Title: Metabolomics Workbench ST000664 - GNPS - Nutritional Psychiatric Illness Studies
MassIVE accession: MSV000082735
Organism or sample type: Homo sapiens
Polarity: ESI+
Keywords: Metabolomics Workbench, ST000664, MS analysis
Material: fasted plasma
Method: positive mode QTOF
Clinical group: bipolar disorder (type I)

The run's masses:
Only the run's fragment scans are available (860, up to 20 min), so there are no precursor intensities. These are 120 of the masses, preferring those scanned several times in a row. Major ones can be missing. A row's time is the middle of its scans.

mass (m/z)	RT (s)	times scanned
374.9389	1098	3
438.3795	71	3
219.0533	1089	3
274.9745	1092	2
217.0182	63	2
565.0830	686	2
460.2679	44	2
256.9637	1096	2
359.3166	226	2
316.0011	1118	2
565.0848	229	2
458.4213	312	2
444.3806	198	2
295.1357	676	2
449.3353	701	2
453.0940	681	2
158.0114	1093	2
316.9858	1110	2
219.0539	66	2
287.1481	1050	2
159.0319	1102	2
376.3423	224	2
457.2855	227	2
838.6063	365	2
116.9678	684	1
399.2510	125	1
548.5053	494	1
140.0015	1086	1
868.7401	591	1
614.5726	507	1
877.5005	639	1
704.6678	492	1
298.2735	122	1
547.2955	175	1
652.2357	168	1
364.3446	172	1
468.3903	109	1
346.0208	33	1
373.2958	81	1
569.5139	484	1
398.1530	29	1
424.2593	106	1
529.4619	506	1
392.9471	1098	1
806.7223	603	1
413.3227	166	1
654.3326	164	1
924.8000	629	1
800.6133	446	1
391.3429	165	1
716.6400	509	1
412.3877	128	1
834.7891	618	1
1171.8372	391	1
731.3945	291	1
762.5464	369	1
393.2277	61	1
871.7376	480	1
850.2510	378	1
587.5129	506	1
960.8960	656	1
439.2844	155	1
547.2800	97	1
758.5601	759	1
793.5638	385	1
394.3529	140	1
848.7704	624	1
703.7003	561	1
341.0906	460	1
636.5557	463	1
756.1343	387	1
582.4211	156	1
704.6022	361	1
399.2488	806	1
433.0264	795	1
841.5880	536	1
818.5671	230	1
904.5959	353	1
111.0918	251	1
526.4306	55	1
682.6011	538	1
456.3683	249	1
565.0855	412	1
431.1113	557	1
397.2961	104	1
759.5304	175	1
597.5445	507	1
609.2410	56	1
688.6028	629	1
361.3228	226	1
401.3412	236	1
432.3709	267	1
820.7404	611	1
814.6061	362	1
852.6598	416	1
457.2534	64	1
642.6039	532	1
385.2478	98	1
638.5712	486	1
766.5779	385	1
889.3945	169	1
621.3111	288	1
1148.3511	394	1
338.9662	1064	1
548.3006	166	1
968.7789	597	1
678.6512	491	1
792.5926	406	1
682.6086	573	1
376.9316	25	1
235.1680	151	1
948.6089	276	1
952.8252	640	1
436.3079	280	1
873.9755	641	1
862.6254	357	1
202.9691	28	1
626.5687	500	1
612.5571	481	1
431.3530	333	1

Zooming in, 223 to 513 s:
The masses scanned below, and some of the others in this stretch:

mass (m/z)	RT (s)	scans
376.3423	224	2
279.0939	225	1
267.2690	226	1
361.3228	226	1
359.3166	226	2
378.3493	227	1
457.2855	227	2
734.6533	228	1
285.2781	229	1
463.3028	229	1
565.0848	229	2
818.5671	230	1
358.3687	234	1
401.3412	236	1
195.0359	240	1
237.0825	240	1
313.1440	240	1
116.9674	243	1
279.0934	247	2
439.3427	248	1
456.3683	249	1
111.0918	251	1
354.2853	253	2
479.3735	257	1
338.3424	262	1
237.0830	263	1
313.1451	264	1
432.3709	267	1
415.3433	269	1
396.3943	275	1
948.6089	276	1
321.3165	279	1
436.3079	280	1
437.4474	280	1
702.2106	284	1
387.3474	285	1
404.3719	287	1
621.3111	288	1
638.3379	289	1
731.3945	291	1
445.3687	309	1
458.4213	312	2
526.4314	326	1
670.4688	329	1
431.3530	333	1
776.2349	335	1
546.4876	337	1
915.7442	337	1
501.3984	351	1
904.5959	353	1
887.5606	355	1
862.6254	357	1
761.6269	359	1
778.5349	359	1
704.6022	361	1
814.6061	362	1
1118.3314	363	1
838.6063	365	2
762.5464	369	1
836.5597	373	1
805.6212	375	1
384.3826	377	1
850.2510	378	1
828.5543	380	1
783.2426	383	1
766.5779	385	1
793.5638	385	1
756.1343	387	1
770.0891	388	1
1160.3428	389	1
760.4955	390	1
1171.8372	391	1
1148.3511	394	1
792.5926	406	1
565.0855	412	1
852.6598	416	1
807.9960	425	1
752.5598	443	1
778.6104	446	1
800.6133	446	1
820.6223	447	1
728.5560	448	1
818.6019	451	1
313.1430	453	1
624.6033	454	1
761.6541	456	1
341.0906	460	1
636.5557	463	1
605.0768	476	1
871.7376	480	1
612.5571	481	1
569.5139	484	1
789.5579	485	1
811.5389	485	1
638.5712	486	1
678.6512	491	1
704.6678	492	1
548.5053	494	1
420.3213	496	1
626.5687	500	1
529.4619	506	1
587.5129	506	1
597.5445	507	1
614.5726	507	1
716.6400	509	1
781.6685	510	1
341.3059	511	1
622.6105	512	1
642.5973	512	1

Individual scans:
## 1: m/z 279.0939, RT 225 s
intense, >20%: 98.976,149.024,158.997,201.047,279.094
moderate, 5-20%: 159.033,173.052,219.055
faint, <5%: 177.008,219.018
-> [M+H]+ of C18H15OP: Triphenylphosphine oxide, O=P(c1ccccc1)(c1ccccc1)c1ccccc1, or an isomer much like it.

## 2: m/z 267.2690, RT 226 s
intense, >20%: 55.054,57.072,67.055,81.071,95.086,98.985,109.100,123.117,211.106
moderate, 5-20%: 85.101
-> Fragments with one fitting formula: 123.117 C9H15+, 95.086 C7H11+, 85.101 C6H13+, 81.071 C6H9+, 67.055 C5H7+, 55.054 C4H7+.

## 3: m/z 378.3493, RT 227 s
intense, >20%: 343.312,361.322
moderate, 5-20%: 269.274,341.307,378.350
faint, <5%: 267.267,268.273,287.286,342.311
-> Tentative composition C21H46NO4+. The selected precursor is its M+2 isotope peak.

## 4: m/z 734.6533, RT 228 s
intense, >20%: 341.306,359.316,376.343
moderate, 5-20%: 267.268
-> Tentative composition C42H88NO8+. This ion alone may not settle the call. (p = 0.54).
Fragment ions: m/z 376.343 C21H46NO4+ | m/z 359.316 C21H43O4+ | m/z 341.306 C21H41O3+ | m/z 267.268 C18H35O+

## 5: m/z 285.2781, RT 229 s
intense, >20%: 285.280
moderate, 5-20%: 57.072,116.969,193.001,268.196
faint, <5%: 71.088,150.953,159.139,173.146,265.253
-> Composition C18H37O2+; not identified further.

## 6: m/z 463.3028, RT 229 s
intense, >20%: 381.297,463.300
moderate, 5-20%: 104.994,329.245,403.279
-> Ranked ion formulas (unconfirmed): C22H43N2O8+ 0.09.

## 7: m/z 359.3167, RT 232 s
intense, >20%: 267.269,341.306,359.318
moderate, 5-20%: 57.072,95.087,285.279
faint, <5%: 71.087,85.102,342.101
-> Tentative: MG 18:0 (C21H42O4, [M+H]+). Compound class: monoacylglycerol.
Fragment ions: m/z 359.318 C21H43O4+ precursor | m/z 341.306 C21H41O3+ loss of H2O | m/z 285.279 C18H37O2+ loss of C3H6O2 | m/z 267.269 C18H35O+ loss of C3H8O3 | m/z 85.102 C6H13+

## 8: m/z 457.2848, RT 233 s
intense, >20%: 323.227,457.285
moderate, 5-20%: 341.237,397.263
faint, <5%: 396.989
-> Precursor loses C2H4O2 to 397.263. Ranked ion formulas (unconfirmed): C30H37N2O2+ 0.40.

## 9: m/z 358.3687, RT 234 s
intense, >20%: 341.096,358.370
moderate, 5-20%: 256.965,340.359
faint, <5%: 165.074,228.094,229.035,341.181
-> Tentative composition C22H48NO2+. A better scan would help confirm this.

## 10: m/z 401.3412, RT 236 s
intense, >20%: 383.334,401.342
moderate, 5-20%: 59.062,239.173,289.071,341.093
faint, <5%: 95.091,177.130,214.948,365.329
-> Composition C27H45O2+; not identified further.

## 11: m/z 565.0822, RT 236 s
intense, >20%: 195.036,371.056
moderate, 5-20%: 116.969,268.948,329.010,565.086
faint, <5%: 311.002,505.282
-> Ranked ion formulas (unconfirmed): C16H27N2O16P2+ 0.24.

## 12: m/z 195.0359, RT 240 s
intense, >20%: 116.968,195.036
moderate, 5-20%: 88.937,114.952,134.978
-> Reads as inorganic or metal-containing ion. (p = 0.80)

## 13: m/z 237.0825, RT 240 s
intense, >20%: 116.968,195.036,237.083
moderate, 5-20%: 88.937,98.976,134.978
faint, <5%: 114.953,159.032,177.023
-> Reads as inorganic or metal-containing ion. (p = 0.93)

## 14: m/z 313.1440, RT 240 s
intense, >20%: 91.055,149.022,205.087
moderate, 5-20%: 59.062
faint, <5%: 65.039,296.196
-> Likely Benzyl butyl phthalate, CCCCOC(=O)c1ccccc1C(=O)OCc1ccccc1 or a close isomer (C19H20O4, [M+H]+). (p = 0.81). Likely class: Benzene and substituted derivatives.
Ranked candidates for C19H20O4 [M+H]+: Benzyl butyl phthalate, CCCCOC(=O)c1ccccc1C(=O)OCc1ccccc1 (46%) | something else (54%)
Fragment ions: m/z 205.087 C12H13O3+ | m/z 91.055 C7H7+

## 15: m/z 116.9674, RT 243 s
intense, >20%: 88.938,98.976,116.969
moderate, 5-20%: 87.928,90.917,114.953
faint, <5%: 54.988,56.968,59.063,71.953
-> Reads as inorganic or metal-containing ion. (p = 0.80)

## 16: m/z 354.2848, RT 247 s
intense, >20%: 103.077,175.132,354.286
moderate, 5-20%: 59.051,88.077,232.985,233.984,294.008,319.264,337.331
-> Tentative composition C17H40NO6+. A better scan would help confirm this. (p = 0.81).
Fragment ions: m/z 354.286 C17H40NO6+ precursor | m/z 175.132 C9H19O3+ | m/z 103.077 C5H11O2+

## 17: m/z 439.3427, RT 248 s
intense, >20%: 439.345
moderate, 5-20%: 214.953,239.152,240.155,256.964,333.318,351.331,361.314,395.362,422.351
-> Tentative composition C26H47O5+. A better scan would help confirm this.

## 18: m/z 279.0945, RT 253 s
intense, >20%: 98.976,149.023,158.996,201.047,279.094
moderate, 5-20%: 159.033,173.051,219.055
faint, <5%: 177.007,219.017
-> [M+H]+ of C18H15OP: Triphenylphosphine oxide, O=P(c1ccccc1)(c1ccccc1)c1ccccc1, or an isomer much like it.

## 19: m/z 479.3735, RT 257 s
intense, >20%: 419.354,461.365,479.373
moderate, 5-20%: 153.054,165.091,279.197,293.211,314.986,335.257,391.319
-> Ion C29H51O5+, likely [M+H]+ of C29H50O5; structure open. (p = 0.81).
Fragment ions: m/z 479.373 C29H51O5+ precursor | m/z 461.365 C29H49O4+ loss of H2O | m/z 419.354 C27H47O3+ loss of C2H4O2 | m/z 391.319 C25H43O3+ loss of C4H8O2 | m/z 335.257 C21H35O3+ | m/z 293.211 C18H29O3+ | m/z 279.197 C17H27O3+ | m/z 165.091 C10H13O2+

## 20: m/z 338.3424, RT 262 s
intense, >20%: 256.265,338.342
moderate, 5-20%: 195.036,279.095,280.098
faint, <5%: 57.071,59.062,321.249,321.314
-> Tentatively N-cyclohexylhexadecanamide, CCCCCCCCCCCCCCCC(=O)NC1CCCCC1 or a related isomer (C22H43NO, [M+H]+). (p = 0.62).
Fragment ions: m/z 338.342 C22H44NO+ precursor | m/z 256.265 C16H34NO+ loss of C6H10

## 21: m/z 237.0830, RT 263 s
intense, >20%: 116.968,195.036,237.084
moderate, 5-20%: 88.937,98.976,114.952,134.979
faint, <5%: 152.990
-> Reads as inorganic or metal-containing ion. (p = 0.93)

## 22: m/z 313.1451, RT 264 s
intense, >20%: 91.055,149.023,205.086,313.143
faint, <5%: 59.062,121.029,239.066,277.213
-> Likely Benzyl butyl phthalate, CCCCOC(=O)c1ccccc1C(=O)OCc1ccccc1 or a close isomer (C19H20O4, [M+H]+). (p = 0.81). Likely class: Benzene and substituted derivatives.
Ranked candidates for C19H20O4 [M+H]+: Benzyl butyl phthalate, CCCCOC(=O)c1ccccc1C(=O)OCc1ccccc1 (46%) | something else (54%)
Fragment ions: m/z 313.143 C19H21O4+ precursor | m/z 205.086 C12H13O3+ | m/z 149.023 C8H5O3+ | m/z 91.055 C7H7+

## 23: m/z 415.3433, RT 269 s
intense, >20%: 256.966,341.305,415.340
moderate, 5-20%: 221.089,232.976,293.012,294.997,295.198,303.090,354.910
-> Tentative composition C24H47O5+. (p = 0.52).
Fragment ions: m/z 415.340 C24H47O5+ precursor | m/z 341.305 C21H41O3+ loss of C3H6O2

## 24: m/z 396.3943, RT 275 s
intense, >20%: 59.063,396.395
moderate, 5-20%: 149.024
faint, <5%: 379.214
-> Tentative composition C24H50N3O+. This ion alone may not settle the call. Some main peaks are unassigned, so the spectrum may be mixed.

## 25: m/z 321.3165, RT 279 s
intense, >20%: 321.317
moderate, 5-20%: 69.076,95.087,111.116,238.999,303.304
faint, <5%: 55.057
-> Tentative composition C22H41O+. (p = 0.50).
Fragment ions: m/z 321.317 C22H41O+ precursor | m/z 303.304 C22H39+ loss of H2O | m/z 111.116 C8H15+ | m/z 95.087 C7H11+

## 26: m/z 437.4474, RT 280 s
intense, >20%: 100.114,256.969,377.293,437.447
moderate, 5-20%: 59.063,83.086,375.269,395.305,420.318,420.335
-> Ion C28H57N2O+, likely [M+H]+ of C28H56N2O; structure open.

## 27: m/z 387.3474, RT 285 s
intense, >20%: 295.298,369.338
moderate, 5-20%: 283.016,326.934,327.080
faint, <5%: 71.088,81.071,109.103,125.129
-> Tentative composition C23H47O4+. A better scan would help confirm this. (p = 0.67).
Fragment ions: m/z 369.338 C23H45O3+ loss of H2O

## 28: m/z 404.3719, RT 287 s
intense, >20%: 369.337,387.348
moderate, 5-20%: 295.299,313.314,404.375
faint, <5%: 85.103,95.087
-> A weak lead: MG 20:0, C23H46O4, [M+NH4]+. (p = 0.52).
Fragment ions: m/z 404.375 C23H50NO4+ precursor | m/z 387.348 C23H47O4+ loss of NH3 | m/z 369.337 C23H45O3+ loss of H2O + NH3 | m/z 295.299 C20H39O+

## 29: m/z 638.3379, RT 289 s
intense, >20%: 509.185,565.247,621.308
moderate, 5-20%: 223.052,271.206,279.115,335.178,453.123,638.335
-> Tentative composition C33H54NO7P2+. (p = 0.59).
Ranked candidates for C33H50O7P2 [M+NH4]+: CC(C)(C)c1ccc(OP2OCC3(CO2)COP(=O)(Oc2ccc(C(C)(C)C)cc2C(C)(C)C)OC3)c(C(C)(C)C)c1 (39%) | something else (61%)
Fragment ions: m/z 638.335 C33H54NO7P2+ precursor | m/z 621.308 C33H51O7P2+ loss of NH3 | m/z 565.247 C29H43O7P2+ loss of C4H11N | m/z 509.185 C25H35O7P2+ | m/z 453.123 C21H27O7P2+ | m/z 279.115 C15H20O3P+ | m/z 271.206 C19H27O+ | m/z 223.052 C11H12O3P+

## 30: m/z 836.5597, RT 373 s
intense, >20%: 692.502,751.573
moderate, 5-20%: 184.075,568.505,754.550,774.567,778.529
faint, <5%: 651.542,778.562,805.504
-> Tentative composition C41H84NNaO12P+. This ion alone may not settle the call. (p = 0.55).
Fragment ions: m/z 651.542 C36H75O9+ | m/z 184.075 C12H10NO+

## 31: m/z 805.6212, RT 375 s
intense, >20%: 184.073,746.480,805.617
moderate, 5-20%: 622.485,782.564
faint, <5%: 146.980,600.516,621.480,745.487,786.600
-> Composition C45H87N2NaO6P+; not identified further. This ion alone may not settle the call. (p = 0.91)

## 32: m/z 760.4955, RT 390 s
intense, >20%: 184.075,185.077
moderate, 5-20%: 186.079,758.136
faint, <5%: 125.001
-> Precursor ion composition C43H71NO8P+; no structure assigned.
Fragment ions: m/z 184.075 C5H15NO4P+

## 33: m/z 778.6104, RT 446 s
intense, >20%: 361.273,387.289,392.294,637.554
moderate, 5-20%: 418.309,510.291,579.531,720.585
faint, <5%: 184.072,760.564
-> A weak lead: HexCer 38:1;O2, C44H85NO8, [M+Na]+. This ion alone may not settle the call. (p = 0.54).
Fragment ions: m/z 579.531 C35H72NaO4+

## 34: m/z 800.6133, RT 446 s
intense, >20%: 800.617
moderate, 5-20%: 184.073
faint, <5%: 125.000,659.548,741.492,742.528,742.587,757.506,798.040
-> Tentative composition C45H87NO8P+. (p = 0.82). Likely class: Glycerophospholipids.
Fragment ions: m/z 800.617 C45H87NO8P+ precursor | m/z 184.073 C5H15NO4P+

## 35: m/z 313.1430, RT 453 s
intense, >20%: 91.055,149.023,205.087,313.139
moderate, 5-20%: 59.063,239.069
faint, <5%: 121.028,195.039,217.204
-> Composition C19H21O4+; not identified further. (p = 1.00). Likely class: Benzene and substituted derivatives.
Fragment ions: m/z 205.087 C12H13O3+ | m/z 149.023 C8H5O3+ | m/z 91.055 C7H7+

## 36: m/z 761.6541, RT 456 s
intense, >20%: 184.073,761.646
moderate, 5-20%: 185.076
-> Ion C43H90N2O6P+, likely [M+H]+ of C43H89N2O6P; structure open. (p = 0.88).
Fragment ions: m/z 761.646 C43H90N2O6P+ precursor | m/z 184.073 C5H15NO4P+

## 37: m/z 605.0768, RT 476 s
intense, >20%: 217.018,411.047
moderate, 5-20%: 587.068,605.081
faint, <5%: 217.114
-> Ranked ion formulas (unconfirmed): C18H27N2O17P2+ 0.47.

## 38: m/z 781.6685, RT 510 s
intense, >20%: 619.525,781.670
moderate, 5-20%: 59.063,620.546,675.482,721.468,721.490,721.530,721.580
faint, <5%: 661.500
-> Tentative composition C46H89N2O7+. This ion alone may not settle the call. (p = 0.88).
Fragment ions: m/z 781.670 C46H89N2O7+ precursor | m/z 620.546 C35H74NO7+ | m/z 619.525 C34H71N2O7+

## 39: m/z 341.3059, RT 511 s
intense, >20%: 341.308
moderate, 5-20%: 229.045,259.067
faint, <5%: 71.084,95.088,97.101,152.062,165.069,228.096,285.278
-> Fragments with one fitting formula: 97.101 C7H13+.

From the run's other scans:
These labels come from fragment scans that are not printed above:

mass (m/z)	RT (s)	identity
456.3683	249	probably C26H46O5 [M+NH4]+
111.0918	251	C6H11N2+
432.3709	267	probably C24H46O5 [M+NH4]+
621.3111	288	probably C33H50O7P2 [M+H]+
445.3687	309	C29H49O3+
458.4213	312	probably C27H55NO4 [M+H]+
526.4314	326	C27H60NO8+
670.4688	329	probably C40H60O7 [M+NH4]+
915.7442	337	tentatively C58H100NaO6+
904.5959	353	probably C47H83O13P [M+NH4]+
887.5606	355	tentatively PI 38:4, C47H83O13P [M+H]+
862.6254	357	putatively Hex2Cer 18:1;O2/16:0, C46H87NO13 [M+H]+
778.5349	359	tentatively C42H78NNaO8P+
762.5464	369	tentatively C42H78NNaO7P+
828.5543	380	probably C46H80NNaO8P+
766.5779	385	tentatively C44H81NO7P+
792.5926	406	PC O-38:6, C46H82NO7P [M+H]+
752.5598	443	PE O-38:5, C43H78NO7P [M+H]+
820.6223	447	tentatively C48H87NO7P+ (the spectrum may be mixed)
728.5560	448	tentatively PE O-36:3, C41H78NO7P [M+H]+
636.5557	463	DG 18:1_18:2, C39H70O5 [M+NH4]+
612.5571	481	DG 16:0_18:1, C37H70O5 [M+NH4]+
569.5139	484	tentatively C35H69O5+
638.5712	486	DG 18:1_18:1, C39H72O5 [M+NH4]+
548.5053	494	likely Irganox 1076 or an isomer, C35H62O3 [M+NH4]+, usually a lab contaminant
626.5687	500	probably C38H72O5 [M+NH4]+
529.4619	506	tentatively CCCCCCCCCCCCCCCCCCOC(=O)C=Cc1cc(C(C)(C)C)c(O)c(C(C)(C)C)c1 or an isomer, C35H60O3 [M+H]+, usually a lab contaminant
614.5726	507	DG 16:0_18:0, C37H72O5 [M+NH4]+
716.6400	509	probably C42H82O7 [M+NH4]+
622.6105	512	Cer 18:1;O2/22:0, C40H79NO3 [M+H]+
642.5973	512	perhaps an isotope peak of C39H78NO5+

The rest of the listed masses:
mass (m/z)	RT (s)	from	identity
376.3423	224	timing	probably [M+NH4]+ of the molecule that gives 359.3166 (tentatively MG 18:0 or an isomer)
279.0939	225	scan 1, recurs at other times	likely Triphenylphosphine oxide or an isomer, C18H15OP [M+H]+, usually a lab contaminant (perhaps background, or a peak's tail)
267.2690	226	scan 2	unassigned
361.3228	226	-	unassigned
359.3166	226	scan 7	tentatively MG 18:0 or an isomer, C21H42O4 [M+H]+
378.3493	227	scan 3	perhaps an isotope peak of C21H46NO4+
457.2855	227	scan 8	unassigned
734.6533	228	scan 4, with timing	probably [2M+NH4]+ of the molecule that gives 359.3166 (tentatively MG 18:0 or an isomer)
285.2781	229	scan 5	probably C18H37O2+
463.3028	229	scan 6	unassigned
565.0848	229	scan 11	unassigned
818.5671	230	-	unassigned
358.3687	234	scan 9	tentatively C22H48NO2+
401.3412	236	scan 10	probably C27H45O2+
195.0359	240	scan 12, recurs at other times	probably an inorganic or metal-containing ion (perhaps background, or a peak's tail)
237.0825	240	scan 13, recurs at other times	probably an inorganic or metal-containing ion (perhaps background, or a peak's tail)
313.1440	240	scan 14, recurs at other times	likely Benzyl butyl phthalate or an isomer, C19H20O4 [M+H]+, usually a lab contaminant (perhaps background, or a peak's tail)
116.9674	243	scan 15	probably an inorganic or metal-containing ion
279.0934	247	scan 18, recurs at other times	likely Triphenylphosphine oxide or an isomer, C18H15OP [M+H]+, usually a lab contaminant (perhaps background, or a peak's tail)
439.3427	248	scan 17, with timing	probably [M+H]+ of the molecule that gives 456.3683 (C26H46O5)
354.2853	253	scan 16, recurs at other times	tentatively C17H40NO6+ (perhaps background, or a peak's tail)
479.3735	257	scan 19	probably C29H50O5 [M+H]+
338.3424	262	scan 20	tentatively N-cyclohexylhexadecanamide or an isomer, C22H43NO [M+H]+, usually a lab contaminant
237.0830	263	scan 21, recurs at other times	probably an inorganic or metal-containing ion (perhaps background, or a peak's tail)
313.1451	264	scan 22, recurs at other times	likely Benzyl butyl phthalate or an isomer, C19H20O4 [M+H]+, usually a lab contaminant (perhaps background, or a peak's tail)
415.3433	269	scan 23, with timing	probably [M+H]+ of the molecule that gives 432.3709 (C24H46O5)
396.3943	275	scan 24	tentatively C24H50N3O+ (the spectrum may be mixed)
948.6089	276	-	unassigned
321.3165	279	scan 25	tentatively C22H41O+
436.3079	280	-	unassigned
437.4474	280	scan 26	probably C28H56N2O [M+H]+
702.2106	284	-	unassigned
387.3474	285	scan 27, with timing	probably [M+H]+ of the molecule that gives 404.3719 (tentatively MG 20:0)
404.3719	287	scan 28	tentatively MG 20:0, C23H46O4 [M+NH4]+
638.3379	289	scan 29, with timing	probably [M+NH4]+ of the molecule that gives 621.3111 (C33H50O7P2)
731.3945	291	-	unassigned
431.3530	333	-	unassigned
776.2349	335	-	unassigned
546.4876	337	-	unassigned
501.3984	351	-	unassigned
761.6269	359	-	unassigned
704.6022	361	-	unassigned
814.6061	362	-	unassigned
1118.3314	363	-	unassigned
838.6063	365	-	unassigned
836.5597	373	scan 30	tentatively C41H84NNaO12P+
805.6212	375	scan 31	probably C45H87N2NaO6P+
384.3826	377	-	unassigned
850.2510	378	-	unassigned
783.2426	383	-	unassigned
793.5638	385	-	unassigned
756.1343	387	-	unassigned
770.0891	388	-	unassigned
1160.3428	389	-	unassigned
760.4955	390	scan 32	C43H71NO8P+
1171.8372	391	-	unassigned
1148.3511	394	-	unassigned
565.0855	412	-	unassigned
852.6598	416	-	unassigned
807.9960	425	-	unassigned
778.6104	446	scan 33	tentatively HexCer 38:1;O2, C44H85NO8 [M+Na]+
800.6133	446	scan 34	tentatively C45H87NO8P+
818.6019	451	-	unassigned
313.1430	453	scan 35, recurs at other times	C19H21O4+ (perhaps background, or a peak's tail)
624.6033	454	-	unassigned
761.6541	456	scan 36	probably C43H89N2O6P [M+H]+
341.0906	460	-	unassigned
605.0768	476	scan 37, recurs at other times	unassigned (perhaps background, or a peak's tail)
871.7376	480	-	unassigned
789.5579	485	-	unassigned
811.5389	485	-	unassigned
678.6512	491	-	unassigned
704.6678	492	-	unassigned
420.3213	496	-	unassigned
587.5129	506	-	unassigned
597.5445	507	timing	probably [M+H]+ of the molecule that gives 614.5726 (DG 16:0_18:0)
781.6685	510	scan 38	tentatively C46H89N2O7+
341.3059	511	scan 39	unassigned

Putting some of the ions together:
- At 226 s, 3 masses probably come from one molecule, tentatively MG 18:0 or an isomer (C21H42O4): 359.3166 [M+H]+, 376.3423 [M+NH4]+ and 734.6533 [2M+NH4]+.
- At 249 s, 2 masses probably come from one molecule, C26H46O5: 456.3683 [M+NH4]+ and 439.3427 [M+H]+.
- At 267 s, 2 masses probably come from one molecule, C24H46O5: 432.3709 [M+NH4]+ and 415.3433 [M+H]+.
- At 287 s, 2 masses probably come from one molecule, tentatively MG 20:0 (C23H46O4): 404.3719 [M+NH4]+ and 387.3474 [M+H]+.
- At 288 s, 2 masses probably come from one molecule, C33H50O7P2: 621.3111 [M+H]+ and 638.3379 [M+NH4]+.
- At 507 s, 2 masses probably come from one molecule, DG 16:0_18:0 (C37H72O5): 614.5726 [M+NH4]+ and 597.5445 [M+H]+.